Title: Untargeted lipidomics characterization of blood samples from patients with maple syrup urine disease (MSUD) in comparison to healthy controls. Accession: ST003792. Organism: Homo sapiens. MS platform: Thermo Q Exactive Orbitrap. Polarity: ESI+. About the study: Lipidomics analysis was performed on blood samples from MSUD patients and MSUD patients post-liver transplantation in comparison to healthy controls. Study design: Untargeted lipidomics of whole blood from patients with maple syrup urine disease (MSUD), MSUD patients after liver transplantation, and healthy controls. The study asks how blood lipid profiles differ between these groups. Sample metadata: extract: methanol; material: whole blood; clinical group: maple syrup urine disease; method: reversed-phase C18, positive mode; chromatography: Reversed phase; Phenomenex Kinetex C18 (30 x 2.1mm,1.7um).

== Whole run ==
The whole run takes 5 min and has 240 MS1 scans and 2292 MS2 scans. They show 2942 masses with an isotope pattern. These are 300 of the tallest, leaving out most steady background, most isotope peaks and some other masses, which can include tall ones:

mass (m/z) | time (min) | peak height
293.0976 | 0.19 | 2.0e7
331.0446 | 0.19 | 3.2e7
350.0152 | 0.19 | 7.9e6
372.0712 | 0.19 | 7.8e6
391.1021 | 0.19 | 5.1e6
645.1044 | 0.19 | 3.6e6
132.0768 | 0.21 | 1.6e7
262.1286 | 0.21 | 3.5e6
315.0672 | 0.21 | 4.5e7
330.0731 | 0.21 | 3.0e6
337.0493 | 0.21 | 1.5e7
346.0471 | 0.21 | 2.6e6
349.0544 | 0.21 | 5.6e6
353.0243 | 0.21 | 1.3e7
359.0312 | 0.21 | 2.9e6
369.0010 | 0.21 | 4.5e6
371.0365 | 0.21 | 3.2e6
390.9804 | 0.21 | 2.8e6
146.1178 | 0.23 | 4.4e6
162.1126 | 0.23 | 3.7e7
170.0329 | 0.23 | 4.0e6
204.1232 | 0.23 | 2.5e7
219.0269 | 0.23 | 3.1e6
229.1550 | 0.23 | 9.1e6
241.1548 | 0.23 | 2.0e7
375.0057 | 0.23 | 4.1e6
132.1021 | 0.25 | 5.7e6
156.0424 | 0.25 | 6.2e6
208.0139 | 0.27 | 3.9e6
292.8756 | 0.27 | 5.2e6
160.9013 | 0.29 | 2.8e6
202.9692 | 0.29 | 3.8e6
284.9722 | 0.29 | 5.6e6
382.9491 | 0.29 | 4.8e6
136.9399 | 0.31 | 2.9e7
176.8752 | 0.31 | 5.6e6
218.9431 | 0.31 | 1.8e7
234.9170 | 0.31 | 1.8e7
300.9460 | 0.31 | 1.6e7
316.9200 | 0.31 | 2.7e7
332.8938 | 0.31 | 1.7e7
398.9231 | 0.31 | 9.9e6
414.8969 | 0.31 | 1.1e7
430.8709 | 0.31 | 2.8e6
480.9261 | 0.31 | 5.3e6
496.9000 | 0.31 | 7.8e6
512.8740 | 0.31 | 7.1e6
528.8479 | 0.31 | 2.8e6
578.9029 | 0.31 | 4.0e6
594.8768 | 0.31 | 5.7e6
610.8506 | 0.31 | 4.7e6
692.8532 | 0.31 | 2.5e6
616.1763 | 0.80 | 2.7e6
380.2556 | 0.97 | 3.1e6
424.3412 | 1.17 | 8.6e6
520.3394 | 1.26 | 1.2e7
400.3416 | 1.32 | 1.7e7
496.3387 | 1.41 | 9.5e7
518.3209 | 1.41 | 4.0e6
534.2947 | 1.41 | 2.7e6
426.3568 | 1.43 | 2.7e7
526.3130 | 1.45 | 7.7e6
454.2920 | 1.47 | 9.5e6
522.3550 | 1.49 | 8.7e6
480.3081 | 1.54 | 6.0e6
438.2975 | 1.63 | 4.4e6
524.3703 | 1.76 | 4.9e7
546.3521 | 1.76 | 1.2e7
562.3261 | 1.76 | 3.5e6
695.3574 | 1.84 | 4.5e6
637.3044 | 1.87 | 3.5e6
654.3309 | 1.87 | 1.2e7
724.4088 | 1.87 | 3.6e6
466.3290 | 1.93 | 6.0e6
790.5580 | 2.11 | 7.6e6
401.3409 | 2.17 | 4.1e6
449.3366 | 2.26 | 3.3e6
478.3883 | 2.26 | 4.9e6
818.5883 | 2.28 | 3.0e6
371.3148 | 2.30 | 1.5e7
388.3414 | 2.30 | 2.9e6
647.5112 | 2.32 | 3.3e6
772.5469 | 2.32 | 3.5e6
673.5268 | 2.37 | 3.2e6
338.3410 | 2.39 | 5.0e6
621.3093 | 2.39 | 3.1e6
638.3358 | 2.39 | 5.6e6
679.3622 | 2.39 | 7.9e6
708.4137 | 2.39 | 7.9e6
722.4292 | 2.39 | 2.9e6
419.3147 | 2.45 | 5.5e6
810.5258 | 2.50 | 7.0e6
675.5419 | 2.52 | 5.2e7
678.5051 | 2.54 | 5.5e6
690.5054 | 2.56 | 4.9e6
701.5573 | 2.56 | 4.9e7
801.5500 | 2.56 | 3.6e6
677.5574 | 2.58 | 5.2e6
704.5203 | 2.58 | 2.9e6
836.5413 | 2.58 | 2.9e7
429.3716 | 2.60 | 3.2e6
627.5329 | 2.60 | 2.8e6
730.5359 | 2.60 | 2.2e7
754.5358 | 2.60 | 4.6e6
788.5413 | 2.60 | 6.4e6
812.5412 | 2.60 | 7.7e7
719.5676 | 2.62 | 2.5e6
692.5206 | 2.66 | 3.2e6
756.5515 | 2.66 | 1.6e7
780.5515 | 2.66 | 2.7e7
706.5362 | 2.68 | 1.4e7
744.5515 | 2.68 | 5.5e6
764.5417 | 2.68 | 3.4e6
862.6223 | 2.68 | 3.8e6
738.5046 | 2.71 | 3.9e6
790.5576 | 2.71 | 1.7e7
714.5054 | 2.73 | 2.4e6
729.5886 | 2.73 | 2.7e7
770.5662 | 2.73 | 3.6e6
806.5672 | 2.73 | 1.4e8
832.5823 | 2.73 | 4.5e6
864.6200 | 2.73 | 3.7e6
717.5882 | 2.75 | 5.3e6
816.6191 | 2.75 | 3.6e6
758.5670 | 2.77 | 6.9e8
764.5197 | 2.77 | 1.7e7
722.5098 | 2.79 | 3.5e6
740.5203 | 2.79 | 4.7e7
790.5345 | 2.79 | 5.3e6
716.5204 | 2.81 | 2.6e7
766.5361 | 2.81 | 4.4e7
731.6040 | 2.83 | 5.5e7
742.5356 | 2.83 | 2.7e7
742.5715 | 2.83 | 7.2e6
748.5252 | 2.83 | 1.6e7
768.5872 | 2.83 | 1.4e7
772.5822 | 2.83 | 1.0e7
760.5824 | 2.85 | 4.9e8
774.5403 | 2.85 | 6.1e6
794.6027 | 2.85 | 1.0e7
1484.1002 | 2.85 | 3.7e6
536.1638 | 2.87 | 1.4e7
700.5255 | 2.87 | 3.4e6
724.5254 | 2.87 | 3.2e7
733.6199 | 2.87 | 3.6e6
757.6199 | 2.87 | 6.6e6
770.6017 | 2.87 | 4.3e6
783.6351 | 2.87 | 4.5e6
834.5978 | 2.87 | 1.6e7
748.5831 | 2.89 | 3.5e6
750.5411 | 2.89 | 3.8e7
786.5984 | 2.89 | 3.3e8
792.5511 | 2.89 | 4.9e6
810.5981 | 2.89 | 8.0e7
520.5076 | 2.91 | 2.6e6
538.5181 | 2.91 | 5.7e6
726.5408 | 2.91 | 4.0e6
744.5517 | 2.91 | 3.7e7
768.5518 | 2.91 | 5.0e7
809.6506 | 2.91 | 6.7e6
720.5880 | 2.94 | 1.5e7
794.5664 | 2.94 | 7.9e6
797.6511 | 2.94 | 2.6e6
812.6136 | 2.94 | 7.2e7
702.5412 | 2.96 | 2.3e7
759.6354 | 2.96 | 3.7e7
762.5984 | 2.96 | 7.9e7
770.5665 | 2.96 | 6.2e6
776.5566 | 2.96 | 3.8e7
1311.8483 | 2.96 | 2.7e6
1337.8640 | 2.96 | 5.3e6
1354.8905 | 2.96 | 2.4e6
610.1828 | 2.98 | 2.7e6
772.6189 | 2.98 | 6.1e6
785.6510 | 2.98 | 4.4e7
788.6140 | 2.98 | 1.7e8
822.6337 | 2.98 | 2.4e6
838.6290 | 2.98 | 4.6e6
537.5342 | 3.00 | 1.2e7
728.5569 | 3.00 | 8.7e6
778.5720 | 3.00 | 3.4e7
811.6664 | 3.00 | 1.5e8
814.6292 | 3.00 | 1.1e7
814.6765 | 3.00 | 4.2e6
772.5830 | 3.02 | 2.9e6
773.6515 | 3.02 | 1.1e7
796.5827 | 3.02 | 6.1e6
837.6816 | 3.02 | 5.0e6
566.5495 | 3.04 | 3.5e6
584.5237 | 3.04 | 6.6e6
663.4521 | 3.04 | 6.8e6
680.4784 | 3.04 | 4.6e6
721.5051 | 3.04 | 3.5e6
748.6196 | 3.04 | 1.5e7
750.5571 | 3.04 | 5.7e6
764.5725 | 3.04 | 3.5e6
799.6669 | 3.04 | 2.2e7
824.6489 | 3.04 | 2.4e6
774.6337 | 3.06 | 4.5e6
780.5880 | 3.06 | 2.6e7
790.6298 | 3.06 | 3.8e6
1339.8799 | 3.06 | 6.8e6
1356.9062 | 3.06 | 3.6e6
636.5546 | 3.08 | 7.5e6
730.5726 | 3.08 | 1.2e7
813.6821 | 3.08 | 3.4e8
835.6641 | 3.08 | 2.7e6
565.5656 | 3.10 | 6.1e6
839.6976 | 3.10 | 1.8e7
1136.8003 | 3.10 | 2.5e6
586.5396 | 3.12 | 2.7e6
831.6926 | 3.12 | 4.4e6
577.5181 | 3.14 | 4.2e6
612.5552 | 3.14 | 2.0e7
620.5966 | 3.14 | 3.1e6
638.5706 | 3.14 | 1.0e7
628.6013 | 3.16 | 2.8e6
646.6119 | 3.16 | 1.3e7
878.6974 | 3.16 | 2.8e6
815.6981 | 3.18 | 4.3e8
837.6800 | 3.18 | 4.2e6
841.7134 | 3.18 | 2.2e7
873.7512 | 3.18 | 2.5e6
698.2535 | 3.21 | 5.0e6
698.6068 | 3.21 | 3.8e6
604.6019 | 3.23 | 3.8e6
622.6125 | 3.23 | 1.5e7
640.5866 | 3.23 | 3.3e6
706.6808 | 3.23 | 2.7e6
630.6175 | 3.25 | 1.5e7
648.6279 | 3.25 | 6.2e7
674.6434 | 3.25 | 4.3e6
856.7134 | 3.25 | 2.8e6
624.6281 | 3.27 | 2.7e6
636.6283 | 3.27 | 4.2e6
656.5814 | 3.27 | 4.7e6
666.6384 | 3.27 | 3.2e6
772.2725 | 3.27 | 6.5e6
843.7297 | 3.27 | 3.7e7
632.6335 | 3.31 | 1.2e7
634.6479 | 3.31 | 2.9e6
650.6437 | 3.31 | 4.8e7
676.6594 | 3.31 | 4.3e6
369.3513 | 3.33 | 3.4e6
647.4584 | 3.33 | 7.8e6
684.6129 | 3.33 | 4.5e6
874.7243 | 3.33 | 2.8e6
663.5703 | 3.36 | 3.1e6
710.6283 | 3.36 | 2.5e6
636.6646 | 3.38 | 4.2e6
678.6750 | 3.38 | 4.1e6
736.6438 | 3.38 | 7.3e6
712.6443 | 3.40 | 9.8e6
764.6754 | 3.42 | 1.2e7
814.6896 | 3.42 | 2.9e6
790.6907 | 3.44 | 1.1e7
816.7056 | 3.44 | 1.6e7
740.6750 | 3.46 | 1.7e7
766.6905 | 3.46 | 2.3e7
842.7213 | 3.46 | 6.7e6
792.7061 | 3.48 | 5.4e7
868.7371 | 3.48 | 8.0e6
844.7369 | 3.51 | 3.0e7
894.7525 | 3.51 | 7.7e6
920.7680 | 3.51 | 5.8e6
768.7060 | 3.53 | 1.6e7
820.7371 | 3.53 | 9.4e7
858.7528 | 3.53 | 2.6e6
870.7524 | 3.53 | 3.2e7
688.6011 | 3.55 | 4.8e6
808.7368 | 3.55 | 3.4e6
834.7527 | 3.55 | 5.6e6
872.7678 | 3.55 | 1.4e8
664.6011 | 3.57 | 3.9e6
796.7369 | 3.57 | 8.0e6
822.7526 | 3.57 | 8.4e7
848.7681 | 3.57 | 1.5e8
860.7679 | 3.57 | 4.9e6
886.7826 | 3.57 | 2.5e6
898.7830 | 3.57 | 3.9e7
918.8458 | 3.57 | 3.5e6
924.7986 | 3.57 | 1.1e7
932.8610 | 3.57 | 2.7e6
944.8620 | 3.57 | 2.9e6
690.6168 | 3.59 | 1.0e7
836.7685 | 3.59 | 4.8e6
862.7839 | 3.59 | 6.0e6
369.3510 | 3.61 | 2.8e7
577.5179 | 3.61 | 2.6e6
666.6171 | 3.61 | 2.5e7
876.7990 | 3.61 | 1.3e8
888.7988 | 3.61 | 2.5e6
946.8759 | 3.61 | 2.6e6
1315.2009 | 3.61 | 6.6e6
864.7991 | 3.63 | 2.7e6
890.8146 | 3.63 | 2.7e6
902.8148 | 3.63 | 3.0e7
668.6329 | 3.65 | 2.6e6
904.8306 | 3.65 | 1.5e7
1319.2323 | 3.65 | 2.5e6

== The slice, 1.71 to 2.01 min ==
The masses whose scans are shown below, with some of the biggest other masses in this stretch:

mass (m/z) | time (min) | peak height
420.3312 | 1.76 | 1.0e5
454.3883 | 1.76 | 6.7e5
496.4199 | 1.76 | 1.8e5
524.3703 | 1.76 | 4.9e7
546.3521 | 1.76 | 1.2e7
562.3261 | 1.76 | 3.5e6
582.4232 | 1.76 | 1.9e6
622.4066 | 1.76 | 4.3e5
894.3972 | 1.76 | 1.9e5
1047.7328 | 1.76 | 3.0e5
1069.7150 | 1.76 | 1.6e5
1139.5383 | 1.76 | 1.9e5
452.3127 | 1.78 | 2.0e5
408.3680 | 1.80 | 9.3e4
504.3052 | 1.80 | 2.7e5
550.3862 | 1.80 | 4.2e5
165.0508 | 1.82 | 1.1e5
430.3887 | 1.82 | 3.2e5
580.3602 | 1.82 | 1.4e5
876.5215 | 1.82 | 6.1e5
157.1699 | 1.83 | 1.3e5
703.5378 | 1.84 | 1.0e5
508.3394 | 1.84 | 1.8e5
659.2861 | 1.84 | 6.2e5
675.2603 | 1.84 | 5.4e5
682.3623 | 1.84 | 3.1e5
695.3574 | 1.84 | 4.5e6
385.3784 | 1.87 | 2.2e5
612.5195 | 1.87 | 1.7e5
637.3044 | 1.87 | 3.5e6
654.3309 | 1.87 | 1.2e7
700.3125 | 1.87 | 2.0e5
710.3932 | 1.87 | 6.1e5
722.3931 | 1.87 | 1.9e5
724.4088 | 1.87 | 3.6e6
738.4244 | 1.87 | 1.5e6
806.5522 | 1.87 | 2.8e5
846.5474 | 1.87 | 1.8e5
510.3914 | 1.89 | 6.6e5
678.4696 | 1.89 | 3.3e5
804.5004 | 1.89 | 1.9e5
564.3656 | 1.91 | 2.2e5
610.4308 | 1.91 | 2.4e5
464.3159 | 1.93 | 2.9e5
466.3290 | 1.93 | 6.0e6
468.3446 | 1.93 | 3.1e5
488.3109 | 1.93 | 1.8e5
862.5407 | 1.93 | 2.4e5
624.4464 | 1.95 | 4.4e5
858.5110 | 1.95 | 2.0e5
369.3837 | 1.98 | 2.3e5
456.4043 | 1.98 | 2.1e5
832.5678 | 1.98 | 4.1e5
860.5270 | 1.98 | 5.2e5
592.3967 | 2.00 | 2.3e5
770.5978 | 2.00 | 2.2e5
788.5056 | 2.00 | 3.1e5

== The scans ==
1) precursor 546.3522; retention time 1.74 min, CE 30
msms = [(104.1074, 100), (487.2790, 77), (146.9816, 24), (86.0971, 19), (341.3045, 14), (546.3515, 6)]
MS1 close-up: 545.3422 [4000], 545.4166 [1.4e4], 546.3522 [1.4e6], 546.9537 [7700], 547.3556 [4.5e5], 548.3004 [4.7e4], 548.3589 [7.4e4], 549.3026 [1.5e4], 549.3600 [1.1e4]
Lipid LPC 18:0 (C26H54NO7P, [M+Na]+), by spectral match. (lysophosphatidylcholine).
Peak assignments:
  86.0971 C5H12N+
  104.1074 C5H14NO+
  146.9816 C2H5NaO4P+
  546.3515 precursor

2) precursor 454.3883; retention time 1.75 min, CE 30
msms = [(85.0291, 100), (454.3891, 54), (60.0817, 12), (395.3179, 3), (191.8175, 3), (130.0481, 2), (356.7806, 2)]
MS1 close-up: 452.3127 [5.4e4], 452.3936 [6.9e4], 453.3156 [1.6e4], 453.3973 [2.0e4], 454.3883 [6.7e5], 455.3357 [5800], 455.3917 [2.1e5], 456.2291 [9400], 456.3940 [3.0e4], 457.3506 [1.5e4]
acylcarnitine; CAR 20:1; C27H51NO4; [M+H]+. The chain is known only by its carbons and double bonds.
Peak assignments:
  60.0817 C3H10N+
  85.0291 C4H5O2+
  454.3891 precursor

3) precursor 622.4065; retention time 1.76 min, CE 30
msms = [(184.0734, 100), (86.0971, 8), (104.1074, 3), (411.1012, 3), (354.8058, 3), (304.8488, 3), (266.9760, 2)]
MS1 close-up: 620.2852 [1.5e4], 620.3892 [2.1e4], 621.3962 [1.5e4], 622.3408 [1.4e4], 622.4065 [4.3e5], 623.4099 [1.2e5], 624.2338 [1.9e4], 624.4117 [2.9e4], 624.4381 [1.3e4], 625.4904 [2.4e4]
C31H61NO9P+; most likely C31H61NO9P as [M]+. No structure assigned. Likely class: Glycerophospholipids.
Peak assignments:
  86.0971 C5H12N+
  184.0734 C5H15NO4P+

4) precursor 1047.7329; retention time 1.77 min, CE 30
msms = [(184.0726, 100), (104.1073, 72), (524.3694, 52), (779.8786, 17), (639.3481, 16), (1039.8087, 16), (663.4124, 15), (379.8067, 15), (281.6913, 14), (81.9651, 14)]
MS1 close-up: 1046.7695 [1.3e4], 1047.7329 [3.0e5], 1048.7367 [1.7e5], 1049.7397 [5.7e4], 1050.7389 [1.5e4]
Comes out with scan 1, and the two masses fit one molecule, C26H54NO7P, as [M+Na]+ there and [2M+H]+ here. So this ion is probably C52H109N2O14P2+.

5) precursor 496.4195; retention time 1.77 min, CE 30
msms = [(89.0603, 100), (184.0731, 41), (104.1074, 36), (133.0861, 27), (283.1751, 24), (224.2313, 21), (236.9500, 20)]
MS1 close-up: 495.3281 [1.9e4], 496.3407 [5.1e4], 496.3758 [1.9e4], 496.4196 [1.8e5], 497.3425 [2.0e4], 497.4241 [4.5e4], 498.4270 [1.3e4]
Formula: undetermined. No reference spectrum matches.

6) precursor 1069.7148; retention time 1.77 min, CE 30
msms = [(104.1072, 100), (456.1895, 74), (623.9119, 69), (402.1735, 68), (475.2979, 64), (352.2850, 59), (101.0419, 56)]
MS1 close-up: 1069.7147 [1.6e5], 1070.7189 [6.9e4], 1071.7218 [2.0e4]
Comes out with scan 1, and the two masses fit one molecule, C26H54NO7P, as [M+Na]+ there and [2M+Na]+ here. That would make the ion C52H108N2NaO14P2+.
Peak assignments:
  104.1072 C5H14NO+

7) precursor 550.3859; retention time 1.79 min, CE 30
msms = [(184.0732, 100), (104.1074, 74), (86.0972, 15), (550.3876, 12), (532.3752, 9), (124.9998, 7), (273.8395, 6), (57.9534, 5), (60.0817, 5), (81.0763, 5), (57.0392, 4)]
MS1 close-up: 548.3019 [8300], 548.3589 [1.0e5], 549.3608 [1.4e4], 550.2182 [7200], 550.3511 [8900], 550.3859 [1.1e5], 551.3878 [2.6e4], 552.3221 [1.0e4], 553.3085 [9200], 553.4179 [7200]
LPC 20:1, C28H56NO7P, [M+H]+; lysophosphatidylcholine by its class-specific fragments.
Peak assignments:
  60.0817 C3H10N+
  86.0972 C5H12N+
  104.1074 C5H14NO+
  124.9998 C2H6O4P+
  550.3876 precursor

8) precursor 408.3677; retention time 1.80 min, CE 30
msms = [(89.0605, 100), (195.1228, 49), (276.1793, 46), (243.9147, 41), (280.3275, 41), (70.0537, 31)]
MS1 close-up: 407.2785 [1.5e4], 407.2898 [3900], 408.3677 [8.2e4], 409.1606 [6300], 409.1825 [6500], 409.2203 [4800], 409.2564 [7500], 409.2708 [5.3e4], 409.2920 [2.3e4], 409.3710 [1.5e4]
C22H50NO5+; most likely C22H46O5 as [M+NH4]+. No structure assigned. Much of the strong signal is not assigned to this ion.

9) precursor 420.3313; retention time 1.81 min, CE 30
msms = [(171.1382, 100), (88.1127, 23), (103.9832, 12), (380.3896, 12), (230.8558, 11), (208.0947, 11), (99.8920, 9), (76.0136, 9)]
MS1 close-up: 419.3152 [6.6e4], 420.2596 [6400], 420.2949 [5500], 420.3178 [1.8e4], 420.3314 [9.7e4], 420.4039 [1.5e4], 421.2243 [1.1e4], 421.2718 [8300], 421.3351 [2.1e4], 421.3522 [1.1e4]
Ion formula probably C22H46NO6+.
Peak assignments:
  171.1382 C10H19O2+

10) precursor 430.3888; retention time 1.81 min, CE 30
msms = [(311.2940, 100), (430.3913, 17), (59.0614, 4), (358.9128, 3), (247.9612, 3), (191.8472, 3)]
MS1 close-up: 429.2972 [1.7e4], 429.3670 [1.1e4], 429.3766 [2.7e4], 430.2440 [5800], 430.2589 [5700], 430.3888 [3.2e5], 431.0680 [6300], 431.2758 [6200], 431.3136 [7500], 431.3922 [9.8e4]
Ion formula C25H52NO4+; adduct and structure open. This scan alone may not settle the call.

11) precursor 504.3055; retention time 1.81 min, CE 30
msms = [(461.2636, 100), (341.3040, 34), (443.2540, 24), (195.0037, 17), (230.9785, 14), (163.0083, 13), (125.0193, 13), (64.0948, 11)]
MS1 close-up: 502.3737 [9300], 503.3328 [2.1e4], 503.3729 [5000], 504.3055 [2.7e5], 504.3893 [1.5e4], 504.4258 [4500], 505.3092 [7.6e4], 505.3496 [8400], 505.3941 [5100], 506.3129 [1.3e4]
Ion formula C23H48NNaO7P+; adduct and structure open. This scan alone may not settle the call.

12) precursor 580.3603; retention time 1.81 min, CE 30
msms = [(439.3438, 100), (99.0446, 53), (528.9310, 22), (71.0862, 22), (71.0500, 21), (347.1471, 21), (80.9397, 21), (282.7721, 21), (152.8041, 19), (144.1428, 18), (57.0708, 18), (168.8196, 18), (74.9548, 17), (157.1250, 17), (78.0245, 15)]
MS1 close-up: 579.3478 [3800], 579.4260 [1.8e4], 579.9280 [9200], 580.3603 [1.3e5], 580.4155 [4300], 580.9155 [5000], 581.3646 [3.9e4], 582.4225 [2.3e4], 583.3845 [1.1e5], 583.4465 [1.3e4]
Ion formula C28H55NO9P+; adduct and structure open. Likely class: Glycerophospholipids. This scan alone may not settle the call.
Peak assignments:
  57.0708 C4H9+
  71.0500 C4H7O+
  71.0862 C5H11+
  99.0446 C5H7O2+
  347.1471 C12H28O9P+
  439.3438 C26H47O5+

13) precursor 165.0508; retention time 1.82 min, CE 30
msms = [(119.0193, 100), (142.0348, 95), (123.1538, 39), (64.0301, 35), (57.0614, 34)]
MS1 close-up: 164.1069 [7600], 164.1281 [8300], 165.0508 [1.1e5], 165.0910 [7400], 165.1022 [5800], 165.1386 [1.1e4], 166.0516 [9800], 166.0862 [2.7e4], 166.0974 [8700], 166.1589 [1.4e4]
Likely magnesium adduct ion: MgC6H9N2O2+. This scan alone may not settle the call.

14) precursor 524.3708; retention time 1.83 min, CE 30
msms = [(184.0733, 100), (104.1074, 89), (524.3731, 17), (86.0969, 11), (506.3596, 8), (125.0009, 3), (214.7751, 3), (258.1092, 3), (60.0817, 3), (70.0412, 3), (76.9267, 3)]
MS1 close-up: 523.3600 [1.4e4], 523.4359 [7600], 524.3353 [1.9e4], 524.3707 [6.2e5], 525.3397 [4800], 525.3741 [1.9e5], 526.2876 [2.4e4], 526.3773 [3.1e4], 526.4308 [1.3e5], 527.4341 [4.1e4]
Appears at about the same time as scan 1, and the two masses fit one molecule, C26H54NO7P, as [M+Na]+ there and [M+H]+ here. LPC 18:0, C26H54NO7P, [M+H]+; lysophosphatidylcholine by its class-specific fragments.
Peak assignments:
  86.0969 C5H12N+
  104.1074 C5H14NO+
  184.0733 C5H15NO4P+
  524.3731 precursor

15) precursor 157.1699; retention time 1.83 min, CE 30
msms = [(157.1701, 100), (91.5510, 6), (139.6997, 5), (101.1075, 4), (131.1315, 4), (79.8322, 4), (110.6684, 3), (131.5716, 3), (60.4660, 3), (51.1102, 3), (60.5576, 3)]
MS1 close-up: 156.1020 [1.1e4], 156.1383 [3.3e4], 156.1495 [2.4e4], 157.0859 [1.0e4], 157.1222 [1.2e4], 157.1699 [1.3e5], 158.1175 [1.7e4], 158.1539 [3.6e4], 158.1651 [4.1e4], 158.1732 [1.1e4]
Ion formula C9H21N2+; adduct and structure open. This scan alone may not settle the call.

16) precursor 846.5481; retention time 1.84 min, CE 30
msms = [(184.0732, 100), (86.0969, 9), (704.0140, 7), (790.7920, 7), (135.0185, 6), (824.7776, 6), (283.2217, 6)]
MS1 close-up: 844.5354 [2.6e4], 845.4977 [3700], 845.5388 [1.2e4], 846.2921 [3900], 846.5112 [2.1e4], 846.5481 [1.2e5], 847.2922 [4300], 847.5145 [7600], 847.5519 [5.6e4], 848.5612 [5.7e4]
Ion formula probably C44H81NO12P+.
Peak assignments:
  86.0969 C5H12N+

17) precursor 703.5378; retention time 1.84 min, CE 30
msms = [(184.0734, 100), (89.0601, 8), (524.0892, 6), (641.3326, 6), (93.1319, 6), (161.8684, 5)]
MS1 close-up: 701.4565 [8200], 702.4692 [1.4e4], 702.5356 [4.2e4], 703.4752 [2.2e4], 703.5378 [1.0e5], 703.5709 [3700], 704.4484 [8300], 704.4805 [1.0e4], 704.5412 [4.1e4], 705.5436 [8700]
Likely the lipid PC O-30:3 (C38H72NO7P, [M+NH4]+).
Peak assignments:
  184.0734 C5H15NO4P+

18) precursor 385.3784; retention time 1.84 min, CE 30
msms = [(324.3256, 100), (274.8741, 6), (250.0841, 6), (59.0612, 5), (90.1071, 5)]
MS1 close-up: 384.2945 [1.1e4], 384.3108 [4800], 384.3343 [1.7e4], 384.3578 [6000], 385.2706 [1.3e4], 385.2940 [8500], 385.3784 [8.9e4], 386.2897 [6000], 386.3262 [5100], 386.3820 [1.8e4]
C23H49N2O2+; most likely C23H48N2O2 as [M+H]+. No structure assigned.

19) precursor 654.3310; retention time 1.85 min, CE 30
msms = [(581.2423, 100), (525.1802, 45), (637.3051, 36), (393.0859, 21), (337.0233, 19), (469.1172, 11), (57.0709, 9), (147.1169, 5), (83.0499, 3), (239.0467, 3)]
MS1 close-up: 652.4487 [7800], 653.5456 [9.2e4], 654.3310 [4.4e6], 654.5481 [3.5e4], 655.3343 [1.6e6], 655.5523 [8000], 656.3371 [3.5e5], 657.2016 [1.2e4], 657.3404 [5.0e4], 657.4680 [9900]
Ion formula probably C33H54NO8P2+. This scan alone may not settle the call.

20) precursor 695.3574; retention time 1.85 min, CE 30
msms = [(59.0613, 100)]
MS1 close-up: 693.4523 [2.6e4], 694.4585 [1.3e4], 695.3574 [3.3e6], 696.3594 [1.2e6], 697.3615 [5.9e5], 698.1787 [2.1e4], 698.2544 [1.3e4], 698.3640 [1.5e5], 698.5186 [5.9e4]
Ion formula probably C35H57N2O8P2+. This ion alone may not settle the call.
Peak assignments:
  59.0613 C2H7N2+

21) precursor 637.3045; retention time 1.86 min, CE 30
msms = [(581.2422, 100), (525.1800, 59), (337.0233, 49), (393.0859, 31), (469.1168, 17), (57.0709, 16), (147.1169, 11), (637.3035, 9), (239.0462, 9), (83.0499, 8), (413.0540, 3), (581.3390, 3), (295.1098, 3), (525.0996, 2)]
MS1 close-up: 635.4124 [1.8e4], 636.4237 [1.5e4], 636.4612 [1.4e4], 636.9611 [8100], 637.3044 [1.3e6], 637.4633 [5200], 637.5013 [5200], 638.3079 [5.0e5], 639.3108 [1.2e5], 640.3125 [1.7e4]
Elutes with scan 19, and together they fit one molecule, C33H50O8P2, as [M+NH4]+ there and [M+H]+ here. So this ion is probably C33H51O8P2+.

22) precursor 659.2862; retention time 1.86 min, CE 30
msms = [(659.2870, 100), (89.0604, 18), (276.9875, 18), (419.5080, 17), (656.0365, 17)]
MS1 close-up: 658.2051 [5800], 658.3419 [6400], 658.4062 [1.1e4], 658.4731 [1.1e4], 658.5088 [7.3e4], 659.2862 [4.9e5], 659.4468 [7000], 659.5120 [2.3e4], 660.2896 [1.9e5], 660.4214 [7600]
Comes out with scan 19, and the two masses fit one molecule, C33H50O8P2, as [M+NH4]+ there and [M+Na]+ here. That would make the ion C33H50NaO8P2+.

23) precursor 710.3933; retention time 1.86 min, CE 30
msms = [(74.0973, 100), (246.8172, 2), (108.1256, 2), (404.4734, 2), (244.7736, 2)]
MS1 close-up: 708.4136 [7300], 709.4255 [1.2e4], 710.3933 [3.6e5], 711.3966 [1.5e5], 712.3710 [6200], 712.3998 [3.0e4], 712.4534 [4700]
Ranked ion formulas (unconfirmed): C33H60NO15+ 0.37. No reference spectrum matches.

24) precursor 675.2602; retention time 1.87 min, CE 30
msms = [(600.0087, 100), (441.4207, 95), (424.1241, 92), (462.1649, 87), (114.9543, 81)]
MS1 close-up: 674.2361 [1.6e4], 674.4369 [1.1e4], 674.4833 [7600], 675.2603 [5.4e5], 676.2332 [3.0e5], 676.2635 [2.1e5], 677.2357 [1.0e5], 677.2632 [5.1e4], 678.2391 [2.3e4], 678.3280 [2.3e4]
Elutes with scan 19, and the two masses fit one molecule, C33H50O8P2, as [M+NH4]+ there and [M+K]+ here. That would make the ion C33H50KO8P2+.

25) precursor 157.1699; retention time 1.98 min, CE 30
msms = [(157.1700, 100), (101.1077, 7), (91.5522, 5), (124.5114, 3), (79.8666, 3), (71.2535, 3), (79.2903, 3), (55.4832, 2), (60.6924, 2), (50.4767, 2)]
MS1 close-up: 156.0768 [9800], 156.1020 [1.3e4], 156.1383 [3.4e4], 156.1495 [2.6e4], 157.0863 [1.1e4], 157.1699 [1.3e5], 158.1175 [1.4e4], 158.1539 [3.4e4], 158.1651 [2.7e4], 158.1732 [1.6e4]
Ion formula C9H21N2+; adduct and structure open. This scan alone may not settle the call.

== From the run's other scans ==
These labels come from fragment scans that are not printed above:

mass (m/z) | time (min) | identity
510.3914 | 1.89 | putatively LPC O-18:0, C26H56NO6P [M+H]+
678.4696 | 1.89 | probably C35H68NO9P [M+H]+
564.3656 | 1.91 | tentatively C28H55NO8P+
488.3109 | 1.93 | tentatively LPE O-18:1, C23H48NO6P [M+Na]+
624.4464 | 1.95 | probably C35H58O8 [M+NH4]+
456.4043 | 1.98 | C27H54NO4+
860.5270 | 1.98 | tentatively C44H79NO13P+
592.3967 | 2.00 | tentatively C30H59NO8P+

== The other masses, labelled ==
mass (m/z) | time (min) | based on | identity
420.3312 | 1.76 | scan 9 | tentatively C22H46NO6+
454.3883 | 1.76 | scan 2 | CAR 20:1, C27H51NO4 [M+H]+
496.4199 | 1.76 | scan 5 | unassigned
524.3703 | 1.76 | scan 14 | LPC 18:0, C26H54NO7P [M+H]+
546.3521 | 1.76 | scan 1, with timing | probably [M+Na]+ of the molecule that gives 524.3703 (LPC 18:0)
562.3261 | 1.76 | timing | probably [M+K]+ of the molecule that gives 524.3703 (LPC 18:0)
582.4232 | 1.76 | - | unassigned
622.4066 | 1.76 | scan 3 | probably C31H61NO9P [M]+
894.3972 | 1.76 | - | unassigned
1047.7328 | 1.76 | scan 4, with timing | probably [2M+H]+ of the molecule that gives 524.3703 (LPC 18:0)
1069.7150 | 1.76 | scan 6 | probably C52H108N2NaO14P2+
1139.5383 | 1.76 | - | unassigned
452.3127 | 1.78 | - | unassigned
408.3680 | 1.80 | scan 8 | probably C22H46O5 [M+NH4]+ (the spectrum may be mixed)
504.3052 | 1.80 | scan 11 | probably C23H48NNaO7P+
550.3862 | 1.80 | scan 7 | LPC 20:1, C28H56NO7P [M+H]+
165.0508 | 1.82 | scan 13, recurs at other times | probably a magnesium adduct ion (perhaps background, or a peak's tail)
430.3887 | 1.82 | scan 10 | probably C25H52NO4+
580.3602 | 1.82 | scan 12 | probably C28H55NO9P+
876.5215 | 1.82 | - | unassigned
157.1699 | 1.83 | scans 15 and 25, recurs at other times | probably C9H21N2+ (perhaps background, or a peak's tail)
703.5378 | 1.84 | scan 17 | likely PC O-30:3, C38H72NO7P [M+NH4]+
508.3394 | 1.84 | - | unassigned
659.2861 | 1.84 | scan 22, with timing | probably [M+Na]+ of the molecule that gives 654.3309 (tentatively C33H50O8P2)
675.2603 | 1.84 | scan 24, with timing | probably [M+K]+ of the molecule that gives 654.3309 (tentatively C33H50O8P2)
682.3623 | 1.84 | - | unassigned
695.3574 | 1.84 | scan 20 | tentatively C35H57N2O8P2+
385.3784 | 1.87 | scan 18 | probably C23H48N2O2 [M+H]+
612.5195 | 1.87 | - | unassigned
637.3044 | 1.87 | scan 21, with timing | probably [M+H]+ of the molecule that gives 654.3309 (tentatively C33H50O8P2)
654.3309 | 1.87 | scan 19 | tentatively C33H54NO8P2+, which with 637.3044, 659.2861 and 675.2603 fits [M+NH4]+ of C33H50O8P2
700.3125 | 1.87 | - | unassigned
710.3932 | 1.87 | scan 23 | unassigned
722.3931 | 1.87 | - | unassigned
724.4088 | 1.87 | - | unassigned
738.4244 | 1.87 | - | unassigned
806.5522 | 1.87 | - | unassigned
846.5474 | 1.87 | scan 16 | tentatively C44H81NO12P+
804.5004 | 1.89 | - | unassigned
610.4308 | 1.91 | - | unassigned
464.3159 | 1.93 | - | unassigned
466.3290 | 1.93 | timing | probably [M+H]+ of the molecule that gives 488.3109 (tentatively LPE O-18:1)
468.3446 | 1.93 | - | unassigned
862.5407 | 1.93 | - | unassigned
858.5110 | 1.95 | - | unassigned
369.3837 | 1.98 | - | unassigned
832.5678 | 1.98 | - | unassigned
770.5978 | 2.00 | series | likely a PEG-type polymer or detergent, one of a series 44.026 Da apart in neutral mass
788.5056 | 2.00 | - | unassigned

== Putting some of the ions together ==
- At 1.76 min, 4 masses probably come from one molecule, LPC 18:0 (C26H54NO7P): 524.3703 [M+H]+, 546.3521 [M+Na]+, 562.3261 [M+K]+ and 1047.7328 [2M+H]+.
- At 1.87 min, 4 masses probably come from one molecule, C33H50O8P2: 654.3309 [M+NH4]+, 637.3044 [M+H]+, 659.2861 [M+Na]+ and 675.2603 [M+K]+.
- At 1.93 min, 2 masses probably come from one molecule, tentatively LPE O-18:1 (C23H48NO6P): 488.3109 [M+Na]+ and 466.3290 [M+H]+.